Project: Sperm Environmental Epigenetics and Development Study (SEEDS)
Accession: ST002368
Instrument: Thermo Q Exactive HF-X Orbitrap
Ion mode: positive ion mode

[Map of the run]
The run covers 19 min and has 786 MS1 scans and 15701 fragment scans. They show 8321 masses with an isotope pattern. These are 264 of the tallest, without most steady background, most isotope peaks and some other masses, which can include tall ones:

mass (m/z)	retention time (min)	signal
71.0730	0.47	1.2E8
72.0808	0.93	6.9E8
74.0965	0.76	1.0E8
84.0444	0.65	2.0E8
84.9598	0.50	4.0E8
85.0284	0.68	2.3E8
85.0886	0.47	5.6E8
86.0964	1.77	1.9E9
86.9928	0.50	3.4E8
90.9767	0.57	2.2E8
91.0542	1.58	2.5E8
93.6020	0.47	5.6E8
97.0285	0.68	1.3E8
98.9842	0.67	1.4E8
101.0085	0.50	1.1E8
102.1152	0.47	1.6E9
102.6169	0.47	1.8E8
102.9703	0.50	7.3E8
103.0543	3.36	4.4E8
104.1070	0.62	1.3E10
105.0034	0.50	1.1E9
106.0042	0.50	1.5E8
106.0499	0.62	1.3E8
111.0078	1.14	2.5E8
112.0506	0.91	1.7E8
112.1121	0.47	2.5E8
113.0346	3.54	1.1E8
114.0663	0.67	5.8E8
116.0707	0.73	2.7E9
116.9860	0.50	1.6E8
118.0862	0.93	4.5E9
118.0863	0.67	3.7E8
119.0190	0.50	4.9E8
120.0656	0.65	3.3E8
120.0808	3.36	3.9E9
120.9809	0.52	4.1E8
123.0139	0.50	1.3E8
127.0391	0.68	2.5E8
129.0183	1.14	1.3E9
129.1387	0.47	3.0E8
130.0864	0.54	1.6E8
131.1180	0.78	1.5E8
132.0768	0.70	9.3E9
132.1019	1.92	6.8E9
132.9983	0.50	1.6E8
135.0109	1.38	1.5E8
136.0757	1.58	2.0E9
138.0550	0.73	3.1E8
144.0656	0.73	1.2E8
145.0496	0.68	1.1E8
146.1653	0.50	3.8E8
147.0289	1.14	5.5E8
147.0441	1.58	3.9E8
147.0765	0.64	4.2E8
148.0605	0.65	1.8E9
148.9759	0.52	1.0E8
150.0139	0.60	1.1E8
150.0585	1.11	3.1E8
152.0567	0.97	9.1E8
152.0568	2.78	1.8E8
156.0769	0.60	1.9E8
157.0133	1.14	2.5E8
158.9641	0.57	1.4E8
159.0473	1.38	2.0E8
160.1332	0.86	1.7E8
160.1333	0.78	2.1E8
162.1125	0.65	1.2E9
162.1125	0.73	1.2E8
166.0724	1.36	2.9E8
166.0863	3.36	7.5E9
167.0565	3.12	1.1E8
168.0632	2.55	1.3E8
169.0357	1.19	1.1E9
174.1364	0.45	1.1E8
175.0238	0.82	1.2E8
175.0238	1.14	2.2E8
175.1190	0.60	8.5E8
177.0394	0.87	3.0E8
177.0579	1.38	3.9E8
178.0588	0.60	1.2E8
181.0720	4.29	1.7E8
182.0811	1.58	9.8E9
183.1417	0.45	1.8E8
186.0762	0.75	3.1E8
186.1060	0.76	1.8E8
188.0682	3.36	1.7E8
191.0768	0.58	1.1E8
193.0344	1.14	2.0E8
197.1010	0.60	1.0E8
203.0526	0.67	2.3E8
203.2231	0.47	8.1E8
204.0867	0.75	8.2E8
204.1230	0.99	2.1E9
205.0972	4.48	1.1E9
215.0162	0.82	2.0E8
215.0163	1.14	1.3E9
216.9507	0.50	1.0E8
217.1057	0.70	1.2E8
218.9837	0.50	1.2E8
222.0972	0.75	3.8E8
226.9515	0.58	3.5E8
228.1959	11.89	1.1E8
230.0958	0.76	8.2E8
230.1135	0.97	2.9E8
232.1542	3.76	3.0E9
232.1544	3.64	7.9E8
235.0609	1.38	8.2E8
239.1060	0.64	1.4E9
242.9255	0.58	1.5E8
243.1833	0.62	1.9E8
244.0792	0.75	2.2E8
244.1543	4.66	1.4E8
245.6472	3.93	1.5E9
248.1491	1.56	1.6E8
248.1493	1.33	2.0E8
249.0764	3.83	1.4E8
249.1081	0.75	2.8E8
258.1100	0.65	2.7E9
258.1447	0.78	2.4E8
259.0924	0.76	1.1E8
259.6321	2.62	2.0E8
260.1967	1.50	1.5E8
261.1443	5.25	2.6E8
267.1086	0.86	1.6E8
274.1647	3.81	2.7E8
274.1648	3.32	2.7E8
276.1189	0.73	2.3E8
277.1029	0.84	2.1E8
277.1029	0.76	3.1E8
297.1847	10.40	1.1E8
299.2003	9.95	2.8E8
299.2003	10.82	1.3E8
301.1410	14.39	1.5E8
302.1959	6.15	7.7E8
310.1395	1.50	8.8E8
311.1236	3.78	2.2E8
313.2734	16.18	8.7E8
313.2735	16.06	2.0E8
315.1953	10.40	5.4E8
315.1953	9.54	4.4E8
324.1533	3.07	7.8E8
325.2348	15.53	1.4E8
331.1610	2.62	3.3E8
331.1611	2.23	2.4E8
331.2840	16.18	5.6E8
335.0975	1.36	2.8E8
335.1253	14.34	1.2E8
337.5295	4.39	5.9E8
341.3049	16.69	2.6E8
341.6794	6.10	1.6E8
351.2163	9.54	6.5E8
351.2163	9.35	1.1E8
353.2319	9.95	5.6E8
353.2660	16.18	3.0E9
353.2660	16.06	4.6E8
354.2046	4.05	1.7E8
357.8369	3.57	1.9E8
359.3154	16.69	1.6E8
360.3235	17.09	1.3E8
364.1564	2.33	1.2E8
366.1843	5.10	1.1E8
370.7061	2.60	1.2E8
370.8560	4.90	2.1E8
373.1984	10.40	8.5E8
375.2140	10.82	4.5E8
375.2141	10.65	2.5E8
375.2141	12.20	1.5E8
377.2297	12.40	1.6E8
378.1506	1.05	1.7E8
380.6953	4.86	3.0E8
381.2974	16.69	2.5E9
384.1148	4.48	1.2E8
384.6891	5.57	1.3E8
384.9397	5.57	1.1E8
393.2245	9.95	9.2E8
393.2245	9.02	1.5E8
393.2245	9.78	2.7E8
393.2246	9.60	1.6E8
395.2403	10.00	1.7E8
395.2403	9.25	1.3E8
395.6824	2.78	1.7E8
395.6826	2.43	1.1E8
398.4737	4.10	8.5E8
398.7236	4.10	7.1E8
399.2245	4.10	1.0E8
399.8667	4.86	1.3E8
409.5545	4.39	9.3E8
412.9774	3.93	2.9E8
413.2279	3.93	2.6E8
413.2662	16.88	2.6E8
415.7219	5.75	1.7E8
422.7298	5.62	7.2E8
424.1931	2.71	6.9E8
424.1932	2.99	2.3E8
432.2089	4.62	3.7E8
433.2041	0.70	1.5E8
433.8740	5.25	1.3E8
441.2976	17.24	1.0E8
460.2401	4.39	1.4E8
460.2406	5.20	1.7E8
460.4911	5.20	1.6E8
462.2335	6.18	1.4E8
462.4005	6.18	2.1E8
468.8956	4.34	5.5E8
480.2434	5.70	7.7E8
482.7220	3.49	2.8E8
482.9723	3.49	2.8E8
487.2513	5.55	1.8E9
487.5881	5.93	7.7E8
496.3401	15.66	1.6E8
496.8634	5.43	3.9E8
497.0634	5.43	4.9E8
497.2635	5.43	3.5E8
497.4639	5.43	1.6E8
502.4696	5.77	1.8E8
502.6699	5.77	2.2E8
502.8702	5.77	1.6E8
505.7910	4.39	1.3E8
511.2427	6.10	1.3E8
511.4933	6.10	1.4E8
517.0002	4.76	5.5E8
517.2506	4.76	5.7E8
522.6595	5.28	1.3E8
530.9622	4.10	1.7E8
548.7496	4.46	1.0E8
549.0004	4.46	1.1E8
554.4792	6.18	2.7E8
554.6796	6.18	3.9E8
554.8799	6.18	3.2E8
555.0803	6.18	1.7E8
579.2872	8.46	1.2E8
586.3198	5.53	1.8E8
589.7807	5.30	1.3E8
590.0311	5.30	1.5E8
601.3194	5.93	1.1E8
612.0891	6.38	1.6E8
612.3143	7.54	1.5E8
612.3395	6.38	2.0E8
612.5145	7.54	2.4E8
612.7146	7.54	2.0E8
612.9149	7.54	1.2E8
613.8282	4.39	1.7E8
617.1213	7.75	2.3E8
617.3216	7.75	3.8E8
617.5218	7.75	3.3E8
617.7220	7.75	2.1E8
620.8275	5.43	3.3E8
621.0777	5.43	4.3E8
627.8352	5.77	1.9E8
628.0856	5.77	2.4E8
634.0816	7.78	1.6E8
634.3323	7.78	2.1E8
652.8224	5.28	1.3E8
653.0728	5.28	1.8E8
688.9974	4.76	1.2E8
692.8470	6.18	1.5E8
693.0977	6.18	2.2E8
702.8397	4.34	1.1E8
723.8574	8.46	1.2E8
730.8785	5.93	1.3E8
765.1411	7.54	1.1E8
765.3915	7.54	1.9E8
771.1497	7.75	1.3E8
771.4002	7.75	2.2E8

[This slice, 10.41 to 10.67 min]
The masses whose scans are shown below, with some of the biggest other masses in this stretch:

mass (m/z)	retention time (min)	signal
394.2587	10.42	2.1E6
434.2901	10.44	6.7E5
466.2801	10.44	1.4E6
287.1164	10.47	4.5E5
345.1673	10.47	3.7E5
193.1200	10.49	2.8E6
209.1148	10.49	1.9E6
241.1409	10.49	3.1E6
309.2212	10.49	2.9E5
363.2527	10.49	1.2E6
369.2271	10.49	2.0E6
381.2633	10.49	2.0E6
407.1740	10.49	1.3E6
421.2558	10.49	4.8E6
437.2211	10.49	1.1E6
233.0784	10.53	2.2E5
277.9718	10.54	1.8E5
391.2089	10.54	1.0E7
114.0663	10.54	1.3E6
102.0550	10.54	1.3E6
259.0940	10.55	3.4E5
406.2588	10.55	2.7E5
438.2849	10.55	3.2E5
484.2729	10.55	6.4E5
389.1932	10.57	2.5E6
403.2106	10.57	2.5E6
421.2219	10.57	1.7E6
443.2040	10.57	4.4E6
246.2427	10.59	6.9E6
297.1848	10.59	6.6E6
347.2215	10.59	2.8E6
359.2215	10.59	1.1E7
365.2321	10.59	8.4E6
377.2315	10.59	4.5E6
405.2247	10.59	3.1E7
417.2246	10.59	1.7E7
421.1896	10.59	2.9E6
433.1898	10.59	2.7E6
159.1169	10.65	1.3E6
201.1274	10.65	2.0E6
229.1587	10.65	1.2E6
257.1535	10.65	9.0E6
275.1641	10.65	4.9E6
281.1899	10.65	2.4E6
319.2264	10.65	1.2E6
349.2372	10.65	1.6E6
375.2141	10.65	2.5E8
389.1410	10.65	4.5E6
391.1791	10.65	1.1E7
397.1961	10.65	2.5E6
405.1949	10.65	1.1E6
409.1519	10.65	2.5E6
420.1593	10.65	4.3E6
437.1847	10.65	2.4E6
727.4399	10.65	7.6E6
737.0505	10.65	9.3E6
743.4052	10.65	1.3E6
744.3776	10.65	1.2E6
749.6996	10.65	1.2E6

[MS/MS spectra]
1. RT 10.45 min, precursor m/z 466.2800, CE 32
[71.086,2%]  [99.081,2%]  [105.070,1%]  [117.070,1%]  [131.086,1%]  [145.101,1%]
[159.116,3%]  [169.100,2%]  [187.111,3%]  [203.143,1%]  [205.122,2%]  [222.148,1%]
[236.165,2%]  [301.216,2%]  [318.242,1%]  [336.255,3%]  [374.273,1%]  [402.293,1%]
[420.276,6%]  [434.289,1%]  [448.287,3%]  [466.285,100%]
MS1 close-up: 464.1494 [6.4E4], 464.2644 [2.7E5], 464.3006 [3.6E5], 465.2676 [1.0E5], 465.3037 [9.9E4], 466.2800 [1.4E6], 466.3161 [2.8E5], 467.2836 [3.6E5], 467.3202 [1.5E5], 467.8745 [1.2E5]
Precursor loses CH2O2 to 420.276. By mass alone: 145.101 C11H13+, 131.086 C10H11+, 117.070 C9H9+, 105.070 C8H9+, 99.081 C6H11O+, 71.086 C5H11+.

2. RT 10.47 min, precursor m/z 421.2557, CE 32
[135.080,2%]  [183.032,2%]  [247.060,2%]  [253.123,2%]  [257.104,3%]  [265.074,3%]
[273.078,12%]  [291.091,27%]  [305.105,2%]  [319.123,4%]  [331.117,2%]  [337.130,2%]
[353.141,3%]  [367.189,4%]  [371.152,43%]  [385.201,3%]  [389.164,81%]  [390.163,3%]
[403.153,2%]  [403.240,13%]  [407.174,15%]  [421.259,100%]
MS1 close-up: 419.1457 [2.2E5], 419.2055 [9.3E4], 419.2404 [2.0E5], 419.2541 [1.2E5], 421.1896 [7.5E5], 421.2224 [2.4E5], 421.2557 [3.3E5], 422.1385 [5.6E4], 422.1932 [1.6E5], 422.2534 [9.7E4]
Ion formula probably C22H38NaO6+. This scan alone may not settle the call. Some main peaks are unassigned, so the spectrum may be mixed. The spectrum may be mixed.

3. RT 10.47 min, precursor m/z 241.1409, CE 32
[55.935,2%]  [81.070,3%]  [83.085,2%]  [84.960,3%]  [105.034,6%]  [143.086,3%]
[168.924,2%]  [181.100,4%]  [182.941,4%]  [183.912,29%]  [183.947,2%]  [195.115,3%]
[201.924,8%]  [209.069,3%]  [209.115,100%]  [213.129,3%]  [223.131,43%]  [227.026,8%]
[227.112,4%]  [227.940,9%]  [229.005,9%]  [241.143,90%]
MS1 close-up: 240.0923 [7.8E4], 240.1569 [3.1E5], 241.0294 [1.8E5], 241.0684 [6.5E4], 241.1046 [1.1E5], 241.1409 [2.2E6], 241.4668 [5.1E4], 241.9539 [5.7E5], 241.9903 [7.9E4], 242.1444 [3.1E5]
Tentative formulas, best first: C11H22NaO4+ 0.28. Precursor loses H2O to 223.131, CH4O to 209.115.

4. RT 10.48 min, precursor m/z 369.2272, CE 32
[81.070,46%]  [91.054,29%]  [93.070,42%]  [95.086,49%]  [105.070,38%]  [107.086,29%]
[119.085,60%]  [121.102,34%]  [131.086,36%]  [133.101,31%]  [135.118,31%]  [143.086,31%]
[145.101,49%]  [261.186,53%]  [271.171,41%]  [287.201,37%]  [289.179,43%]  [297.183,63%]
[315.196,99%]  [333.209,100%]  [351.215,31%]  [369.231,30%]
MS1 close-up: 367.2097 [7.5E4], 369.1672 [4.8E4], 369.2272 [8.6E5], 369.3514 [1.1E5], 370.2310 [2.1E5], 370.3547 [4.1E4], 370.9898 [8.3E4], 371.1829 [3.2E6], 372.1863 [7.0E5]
Likely formula C20H32O6 ([M+H]+, ion C20H33O6+).
Peaks: 81.070 C6H9+; 91.054 C7H7+; 93.070 C7H9+; 95.086 C7H11+; 105.070 C8H9+; 107.086 C8H11+; 119.085 C9H11+; 121.102 C9H13+; 131.086 C10H11+; 133.101 C10H13+; 135.118 C10H15+; 143.086 C11H11+; 145.101 C11H13+; 261.186 C17H25O2+; 287.201 C19H27O2+; 289.179 C18H25O3+; 315.196 C20H27O3+ (3 H2O lost); 369.231 precursor

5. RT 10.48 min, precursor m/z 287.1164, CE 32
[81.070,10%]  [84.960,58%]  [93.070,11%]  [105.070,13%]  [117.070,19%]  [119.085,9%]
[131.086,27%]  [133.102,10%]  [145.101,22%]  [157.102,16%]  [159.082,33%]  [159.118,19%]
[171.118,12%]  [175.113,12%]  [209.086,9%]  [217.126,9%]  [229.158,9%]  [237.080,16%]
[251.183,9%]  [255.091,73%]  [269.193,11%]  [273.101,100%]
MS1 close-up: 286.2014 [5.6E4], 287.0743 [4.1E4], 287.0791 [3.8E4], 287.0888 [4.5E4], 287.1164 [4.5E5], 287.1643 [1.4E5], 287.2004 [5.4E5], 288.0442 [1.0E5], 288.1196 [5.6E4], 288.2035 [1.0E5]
Precursor loses CH4O to 255.091. By mass alone: 145.101 C11H13+, 131.086 C10H11+, 119.085 C9H11+, 117.070 C9H9+, 105.070 C8H9+, 93.070 C7H9+, 81.070 C6H9+. The spectrum may be mixed.

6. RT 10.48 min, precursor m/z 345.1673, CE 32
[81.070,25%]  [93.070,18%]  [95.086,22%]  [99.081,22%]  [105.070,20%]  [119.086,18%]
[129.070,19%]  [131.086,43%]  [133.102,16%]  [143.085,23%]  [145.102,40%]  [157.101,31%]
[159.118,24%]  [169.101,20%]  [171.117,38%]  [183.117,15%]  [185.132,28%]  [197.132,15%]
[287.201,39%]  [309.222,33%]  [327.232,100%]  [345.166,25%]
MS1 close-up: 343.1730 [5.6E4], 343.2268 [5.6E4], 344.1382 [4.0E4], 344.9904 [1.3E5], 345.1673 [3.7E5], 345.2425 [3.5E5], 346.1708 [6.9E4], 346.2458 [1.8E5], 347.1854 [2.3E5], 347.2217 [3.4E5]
By mass alone: 171.117 C13H15+, 169.101 C13H13+, 157.101 C12H13+, 145.102 C11H13+, 143.085 C11H11+, 133.102 C10H13+, 131.086 C10H11+, 129.070 C10H9+, 119.086 C9H11+, 105.070 C8H9+, 99.081 C6H11O+, 95.086 C7H11+, 93.070 C7H9+, 81.070 C6H9+. The spectrum may be mixed.

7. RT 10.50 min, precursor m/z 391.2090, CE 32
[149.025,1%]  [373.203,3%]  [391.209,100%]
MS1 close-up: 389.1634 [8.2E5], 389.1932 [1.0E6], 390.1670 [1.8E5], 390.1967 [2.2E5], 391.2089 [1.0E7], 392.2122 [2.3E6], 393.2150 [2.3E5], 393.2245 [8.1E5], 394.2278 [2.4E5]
Ion formula probably C20H32NaO6+. This scan alone may not settle the call.

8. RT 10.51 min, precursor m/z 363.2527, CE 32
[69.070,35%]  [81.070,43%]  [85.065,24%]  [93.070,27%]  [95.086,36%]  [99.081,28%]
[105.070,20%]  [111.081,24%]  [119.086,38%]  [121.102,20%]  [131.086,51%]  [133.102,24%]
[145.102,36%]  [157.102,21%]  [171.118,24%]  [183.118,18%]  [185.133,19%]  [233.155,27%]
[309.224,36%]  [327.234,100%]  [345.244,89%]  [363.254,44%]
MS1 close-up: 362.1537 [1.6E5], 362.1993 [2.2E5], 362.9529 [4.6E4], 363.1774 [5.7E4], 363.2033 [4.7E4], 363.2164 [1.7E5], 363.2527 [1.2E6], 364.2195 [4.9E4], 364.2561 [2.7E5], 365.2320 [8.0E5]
Composition C22H35O4+; not identified further.
Peaks: 69.070 C5H9+; 81.070 C6H9+; 85.065 C5H9O+; 93.070 C7H9+; 95.086 C7H11+; 99.081 C6H11O+; 105.070 C8H9+; 111.081 C7H11O+; 119.086 C9H11+; 131.086 C10H11+; 133.102 C10H13+; 157.102 C12H13+; 185.133 C14H17+; 233.155 C15H21O2+; 345.244 C22H33O3+ (H2O lost); 363.254 precursor

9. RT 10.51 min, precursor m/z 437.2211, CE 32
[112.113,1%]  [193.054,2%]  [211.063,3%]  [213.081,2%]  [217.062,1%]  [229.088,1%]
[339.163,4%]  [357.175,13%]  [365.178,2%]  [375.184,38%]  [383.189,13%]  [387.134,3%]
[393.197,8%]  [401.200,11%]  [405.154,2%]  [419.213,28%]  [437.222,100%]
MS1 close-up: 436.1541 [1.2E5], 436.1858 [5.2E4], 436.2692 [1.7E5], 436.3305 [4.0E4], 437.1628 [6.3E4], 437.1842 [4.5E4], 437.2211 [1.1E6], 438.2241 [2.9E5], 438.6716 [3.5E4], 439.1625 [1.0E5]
Precursor loses 2 H2O to 401.200, 3 H2O to 383.189.

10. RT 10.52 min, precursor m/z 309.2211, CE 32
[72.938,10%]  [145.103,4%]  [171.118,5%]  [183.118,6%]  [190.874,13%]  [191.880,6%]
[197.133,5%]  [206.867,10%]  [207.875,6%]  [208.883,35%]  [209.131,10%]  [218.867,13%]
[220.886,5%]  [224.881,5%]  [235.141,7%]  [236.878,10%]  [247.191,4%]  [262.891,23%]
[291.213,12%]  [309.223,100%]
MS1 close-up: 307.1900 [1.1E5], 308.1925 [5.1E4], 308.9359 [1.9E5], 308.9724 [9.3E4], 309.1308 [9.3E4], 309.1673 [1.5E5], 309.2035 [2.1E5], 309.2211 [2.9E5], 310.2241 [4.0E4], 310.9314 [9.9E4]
Ion formula probably C22H29O+. May be an in-source fragment. The spectrum may be mixed.

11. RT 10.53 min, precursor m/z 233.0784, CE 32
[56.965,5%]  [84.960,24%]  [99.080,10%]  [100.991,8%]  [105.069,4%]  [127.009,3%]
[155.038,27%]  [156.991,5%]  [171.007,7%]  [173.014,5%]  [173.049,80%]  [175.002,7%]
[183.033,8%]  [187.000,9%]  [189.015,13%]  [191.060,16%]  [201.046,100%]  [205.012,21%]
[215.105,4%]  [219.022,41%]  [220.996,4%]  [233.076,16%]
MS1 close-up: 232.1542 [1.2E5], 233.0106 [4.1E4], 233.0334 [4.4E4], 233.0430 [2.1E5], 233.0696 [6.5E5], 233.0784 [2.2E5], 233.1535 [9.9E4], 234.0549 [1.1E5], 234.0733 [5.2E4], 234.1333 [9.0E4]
Ion formula probably C11H14NaO4+. The call may need more than this one scan. Some main peaks are unassigned, so the spectrum may be mixed. The spectrum may be mixed.

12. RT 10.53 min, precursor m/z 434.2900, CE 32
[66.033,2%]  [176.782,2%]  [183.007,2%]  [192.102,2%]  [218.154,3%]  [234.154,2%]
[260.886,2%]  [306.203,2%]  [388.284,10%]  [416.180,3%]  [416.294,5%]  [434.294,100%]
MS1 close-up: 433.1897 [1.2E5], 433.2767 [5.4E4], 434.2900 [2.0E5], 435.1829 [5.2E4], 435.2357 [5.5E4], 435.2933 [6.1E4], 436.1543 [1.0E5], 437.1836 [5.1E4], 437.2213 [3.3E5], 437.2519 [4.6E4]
Precursor loses CH2O2 to 388.284. By mass alone: 66.033 C4H4N+.

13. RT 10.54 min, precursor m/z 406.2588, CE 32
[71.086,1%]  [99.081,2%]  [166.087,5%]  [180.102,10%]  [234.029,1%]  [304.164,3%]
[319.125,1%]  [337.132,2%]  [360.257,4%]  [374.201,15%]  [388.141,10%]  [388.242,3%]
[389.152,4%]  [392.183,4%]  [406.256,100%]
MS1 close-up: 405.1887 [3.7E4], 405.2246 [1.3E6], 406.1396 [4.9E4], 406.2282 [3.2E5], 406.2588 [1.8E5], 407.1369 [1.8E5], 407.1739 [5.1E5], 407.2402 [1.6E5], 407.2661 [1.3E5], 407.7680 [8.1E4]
By mass alone: 99.081 C6H11O+, 71.086 C5H11+. The spectrum may be mixed.

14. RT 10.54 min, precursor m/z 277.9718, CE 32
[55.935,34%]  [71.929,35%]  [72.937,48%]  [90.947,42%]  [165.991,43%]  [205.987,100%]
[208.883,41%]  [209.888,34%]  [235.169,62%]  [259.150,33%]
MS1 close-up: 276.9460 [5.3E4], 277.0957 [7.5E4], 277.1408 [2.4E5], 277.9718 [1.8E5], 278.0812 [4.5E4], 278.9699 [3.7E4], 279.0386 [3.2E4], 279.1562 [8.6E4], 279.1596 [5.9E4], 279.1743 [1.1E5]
Likely inorganic or metal-containing ion. This scan alone may not settle the call.

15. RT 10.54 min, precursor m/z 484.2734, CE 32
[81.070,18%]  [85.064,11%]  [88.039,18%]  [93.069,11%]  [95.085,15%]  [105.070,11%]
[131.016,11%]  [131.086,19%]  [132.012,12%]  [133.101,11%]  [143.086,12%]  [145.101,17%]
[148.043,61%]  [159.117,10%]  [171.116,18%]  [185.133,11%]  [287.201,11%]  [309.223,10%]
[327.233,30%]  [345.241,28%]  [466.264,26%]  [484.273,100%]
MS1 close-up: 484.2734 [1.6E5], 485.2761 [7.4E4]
Likely formula C25H41NO6S ([M+H]+, ion C25H42NO6S+).
Peaks: 81.070 C6H9+; 85.064 C5H9O+; 88.039 C3H6NO2+; 93.069 C7H9+; 95.085 C7H11+; 105.070 C8H9+; 131.016 C5H7O2S+; 131.086 C10H11+; 132.012 C4H6NO2S+; 133.101 C10H13+; 143.086 C11H11+; 145.101 C11H13+; 148.043 C5H10NO2S+; 159.117 C12H15+; 171.116 C13H15+; 185.133 C14H17+; 287.201 C19H27O2+; 309.223 C22H29O+; 327.233 C22H31O2+; 466.264 C25H40NO5S+ (H2O lost); 484.273 precursor

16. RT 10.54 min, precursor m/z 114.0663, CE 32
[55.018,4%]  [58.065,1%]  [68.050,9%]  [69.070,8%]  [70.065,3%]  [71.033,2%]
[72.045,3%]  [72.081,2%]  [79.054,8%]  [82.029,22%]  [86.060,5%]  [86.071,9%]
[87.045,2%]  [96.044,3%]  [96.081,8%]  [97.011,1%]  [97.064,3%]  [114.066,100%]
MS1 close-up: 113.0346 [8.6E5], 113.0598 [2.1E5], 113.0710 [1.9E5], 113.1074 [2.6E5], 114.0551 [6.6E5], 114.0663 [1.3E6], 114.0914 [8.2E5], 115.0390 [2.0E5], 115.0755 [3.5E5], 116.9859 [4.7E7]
Composition C4H8N3O+; not identified further. The spectrum may be mixed.

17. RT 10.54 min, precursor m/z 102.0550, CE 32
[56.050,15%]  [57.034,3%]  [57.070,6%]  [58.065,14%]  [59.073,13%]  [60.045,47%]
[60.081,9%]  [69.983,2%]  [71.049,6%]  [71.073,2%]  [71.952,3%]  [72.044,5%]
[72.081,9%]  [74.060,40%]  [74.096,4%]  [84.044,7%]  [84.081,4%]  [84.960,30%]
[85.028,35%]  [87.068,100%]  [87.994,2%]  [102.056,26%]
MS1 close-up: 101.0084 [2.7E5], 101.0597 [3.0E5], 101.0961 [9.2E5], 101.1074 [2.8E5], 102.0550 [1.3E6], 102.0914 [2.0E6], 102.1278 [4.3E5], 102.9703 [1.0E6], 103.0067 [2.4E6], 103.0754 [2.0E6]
Likely formula C4H7NO2 ([M+H]+, ion C4H8NO2+). The spectrum may be mixed.
Peaks: 56.050 C3H6N+ (CH2O2 lost); 58.065 C3H8N+ (CO2 lost); 60.045 C2H6NO+ (C2H2O lost); 72.044 C3H6NO+ (CH2O lost); 74.060 C3H8NO+ (CO lost); 84.044 C4H6NO+ (H2O lost); 85.028 C4H5O2+ (NH3 lost); 102.056 precursor
Chance of each structure for C4H7NO2 [M+H]+: Acetoacetamide, CC(=O)CC(N)=O, p=15%; other, p=85%

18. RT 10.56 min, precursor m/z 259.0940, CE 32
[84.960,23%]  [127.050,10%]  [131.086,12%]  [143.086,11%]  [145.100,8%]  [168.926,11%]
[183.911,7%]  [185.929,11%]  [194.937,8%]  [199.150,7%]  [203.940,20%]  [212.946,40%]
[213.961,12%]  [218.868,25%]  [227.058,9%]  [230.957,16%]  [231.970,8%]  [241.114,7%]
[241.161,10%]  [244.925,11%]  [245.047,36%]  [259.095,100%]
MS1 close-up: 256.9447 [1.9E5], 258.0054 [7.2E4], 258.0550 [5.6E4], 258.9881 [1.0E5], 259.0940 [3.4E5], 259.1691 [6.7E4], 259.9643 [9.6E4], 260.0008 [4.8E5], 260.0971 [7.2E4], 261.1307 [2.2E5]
Likely inorganic or metal-containing ion. This scan alone may not settle the call.

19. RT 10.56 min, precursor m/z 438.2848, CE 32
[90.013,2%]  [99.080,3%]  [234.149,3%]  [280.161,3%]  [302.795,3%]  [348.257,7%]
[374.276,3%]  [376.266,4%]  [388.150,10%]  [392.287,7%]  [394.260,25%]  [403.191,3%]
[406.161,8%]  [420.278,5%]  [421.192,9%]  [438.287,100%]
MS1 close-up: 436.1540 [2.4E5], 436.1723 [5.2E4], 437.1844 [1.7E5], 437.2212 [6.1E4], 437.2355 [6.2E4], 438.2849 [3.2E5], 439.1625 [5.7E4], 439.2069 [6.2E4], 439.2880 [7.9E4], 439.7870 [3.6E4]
Composition C24H40NO6+; not identified further. This scan alone may not settle the call.

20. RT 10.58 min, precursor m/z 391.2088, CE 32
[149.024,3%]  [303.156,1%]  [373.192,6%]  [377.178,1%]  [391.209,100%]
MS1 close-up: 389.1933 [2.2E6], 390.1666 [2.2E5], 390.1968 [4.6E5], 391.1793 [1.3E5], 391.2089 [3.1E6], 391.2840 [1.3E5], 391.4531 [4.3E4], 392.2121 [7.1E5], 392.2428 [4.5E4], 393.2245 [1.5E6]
Likely formula C20H32O6 ([M+Na]+, ion C20H32NaO6+).

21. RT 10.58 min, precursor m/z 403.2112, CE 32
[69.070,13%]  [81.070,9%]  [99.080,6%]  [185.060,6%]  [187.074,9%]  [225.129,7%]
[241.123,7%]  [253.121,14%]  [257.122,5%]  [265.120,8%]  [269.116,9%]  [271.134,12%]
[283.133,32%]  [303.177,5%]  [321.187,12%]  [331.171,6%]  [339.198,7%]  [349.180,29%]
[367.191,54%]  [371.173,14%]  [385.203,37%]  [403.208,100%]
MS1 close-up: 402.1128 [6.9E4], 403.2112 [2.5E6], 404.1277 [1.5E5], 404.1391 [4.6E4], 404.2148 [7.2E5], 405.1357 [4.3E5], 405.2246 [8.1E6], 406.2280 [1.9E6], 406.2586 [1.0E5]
Precursor loses 2 H2O to 367.191, 3 H2O to 349.180. By mass alone: 81.070 C6H9+, 69.070 C5H9+.

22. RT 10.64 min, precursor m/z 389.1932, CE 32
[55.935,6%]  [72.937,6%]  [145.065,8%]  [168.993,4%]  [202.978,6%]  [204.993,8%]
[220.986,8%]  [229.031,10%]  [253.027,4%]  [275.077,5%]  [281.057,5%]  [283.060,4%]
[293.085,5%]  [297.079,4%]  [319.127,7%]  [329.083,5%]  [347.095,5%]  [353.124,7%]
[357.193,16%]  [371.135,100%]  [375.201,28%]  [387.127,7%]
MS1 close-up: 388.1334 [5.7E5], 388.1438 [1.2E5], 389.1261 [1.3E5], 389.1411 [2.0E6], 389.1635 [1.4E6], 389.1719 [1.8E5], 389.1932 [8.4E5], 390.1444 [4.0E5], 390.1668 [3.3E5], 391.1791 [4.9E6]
Ion formula probably C20H30NaO6+. Another ion of the same compound would help confirm this. The spectrum may be mixed.

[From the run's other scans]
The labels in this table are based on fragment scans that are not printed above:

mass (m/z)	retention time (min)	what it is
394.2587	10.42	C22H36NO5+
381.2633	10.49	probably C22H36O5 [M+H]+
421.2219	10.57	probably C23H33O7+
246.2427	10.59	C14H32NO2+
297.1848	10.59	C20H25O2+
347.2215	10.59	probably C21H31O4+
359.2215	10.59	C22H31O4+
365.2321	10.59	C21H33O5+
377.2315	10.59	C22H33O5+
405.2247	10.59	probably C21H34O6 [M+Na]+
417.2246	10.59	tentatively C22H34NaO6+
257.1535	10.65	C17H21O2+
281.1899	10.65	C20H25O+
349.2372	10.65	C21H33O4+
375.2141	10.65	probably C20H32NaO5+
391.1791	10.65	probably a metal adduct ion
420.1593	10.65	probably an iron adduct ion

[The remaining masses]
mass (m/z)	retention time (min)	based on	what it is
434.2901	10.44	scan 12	unknown
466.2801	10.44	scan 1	unknown
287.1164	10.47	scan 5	unknown
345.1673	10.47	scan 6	unknown
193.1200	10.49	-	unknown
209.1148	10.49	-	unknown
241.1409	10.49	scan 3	unknown
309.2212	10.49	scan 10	tentatively C22H29O+ (the spectrum may be mixed)
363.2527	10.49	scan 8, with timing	probably [M+H-H2O]+ of the molecule that gives 381.2633 (C22H36O5)
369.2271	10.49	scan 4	probably C20H32O6 [M+H]+
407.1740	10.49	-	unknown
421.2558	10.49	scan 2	tentatively C22H38NaO6+ (the spectrum may be mixed)
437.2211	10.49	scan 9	unknown
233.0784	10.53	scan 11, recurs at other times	tentatively C11H14NaO4+ (the spectrum may be mixed) (perhaps background, or a peak's tail)
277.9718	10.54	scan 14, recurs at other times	probably an inorganic or metal-containing ion (perhaps background, or a peak's tail)
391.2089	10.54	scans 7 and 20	probably C20H32O6 [M+Na]+
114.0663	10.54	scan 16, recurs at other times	probably C4H8N3O+ (the spectrum may be mixed) (perhaps background, or a peak's tail)
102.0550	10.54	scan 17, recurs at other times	probably C4H7NO2 [M+H]+ (the spectrum may be mixed) (perhaps background, or a peak's tail)
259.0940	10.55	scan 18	probably an inorganic or metal-containing ion
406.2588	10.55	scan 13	unknown
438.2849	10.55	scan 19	probably C24H40NO6+
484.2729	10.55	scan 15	probably C25H41NO6S [M+H]+
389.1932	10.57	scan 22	tentatively C20H30NaO6+ (the spectrum may be mixed)
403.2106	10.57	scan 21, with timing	probably [M+H-H2O]+ of the molecule that gives 421.2219 (C23H32O7)
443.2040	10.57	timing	probably [M+Na]+ of the molecule that gives 421.2219 (C23H32O7)
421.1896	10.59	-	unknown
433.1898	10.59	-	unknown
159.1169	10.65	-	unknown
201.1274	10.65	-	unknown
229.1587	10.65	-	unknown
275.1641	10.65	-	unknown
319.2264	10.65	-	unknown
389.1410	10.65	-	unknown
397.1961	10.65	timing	probably [M+2Na-H]+ of the molecule that gives 375.2141 (C20H32O5)
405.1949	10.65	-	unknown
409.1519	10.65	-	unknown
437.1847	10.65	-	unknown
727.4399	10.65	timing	probably [2M+Na]+ of the molecule that gives 375.2141 (C20H32O5)
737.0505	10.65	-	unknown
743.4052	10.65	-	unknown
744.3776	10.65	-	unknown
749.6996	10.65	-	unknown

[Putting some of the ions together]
- At 10.49 min, 2 masses probably come from one molecule, C22H36O5: 381.2633 [M+H]+ and 363.2527 [M+H-H2O]+.
- At 10.57 min, 3 masses probably come from one molecule, C23H32O7: 421.2219 [M+H]+, 443.2040 [M+Na]+ and 403.2106 [M+H-H2O]+.
- At 10.65 min, 3 masses probably come from one molecule, C20H32O5: 375.2141 [M+Na]+, 397.1961 [M+2Na-H]+ and 727.4399 [2M+Na]+.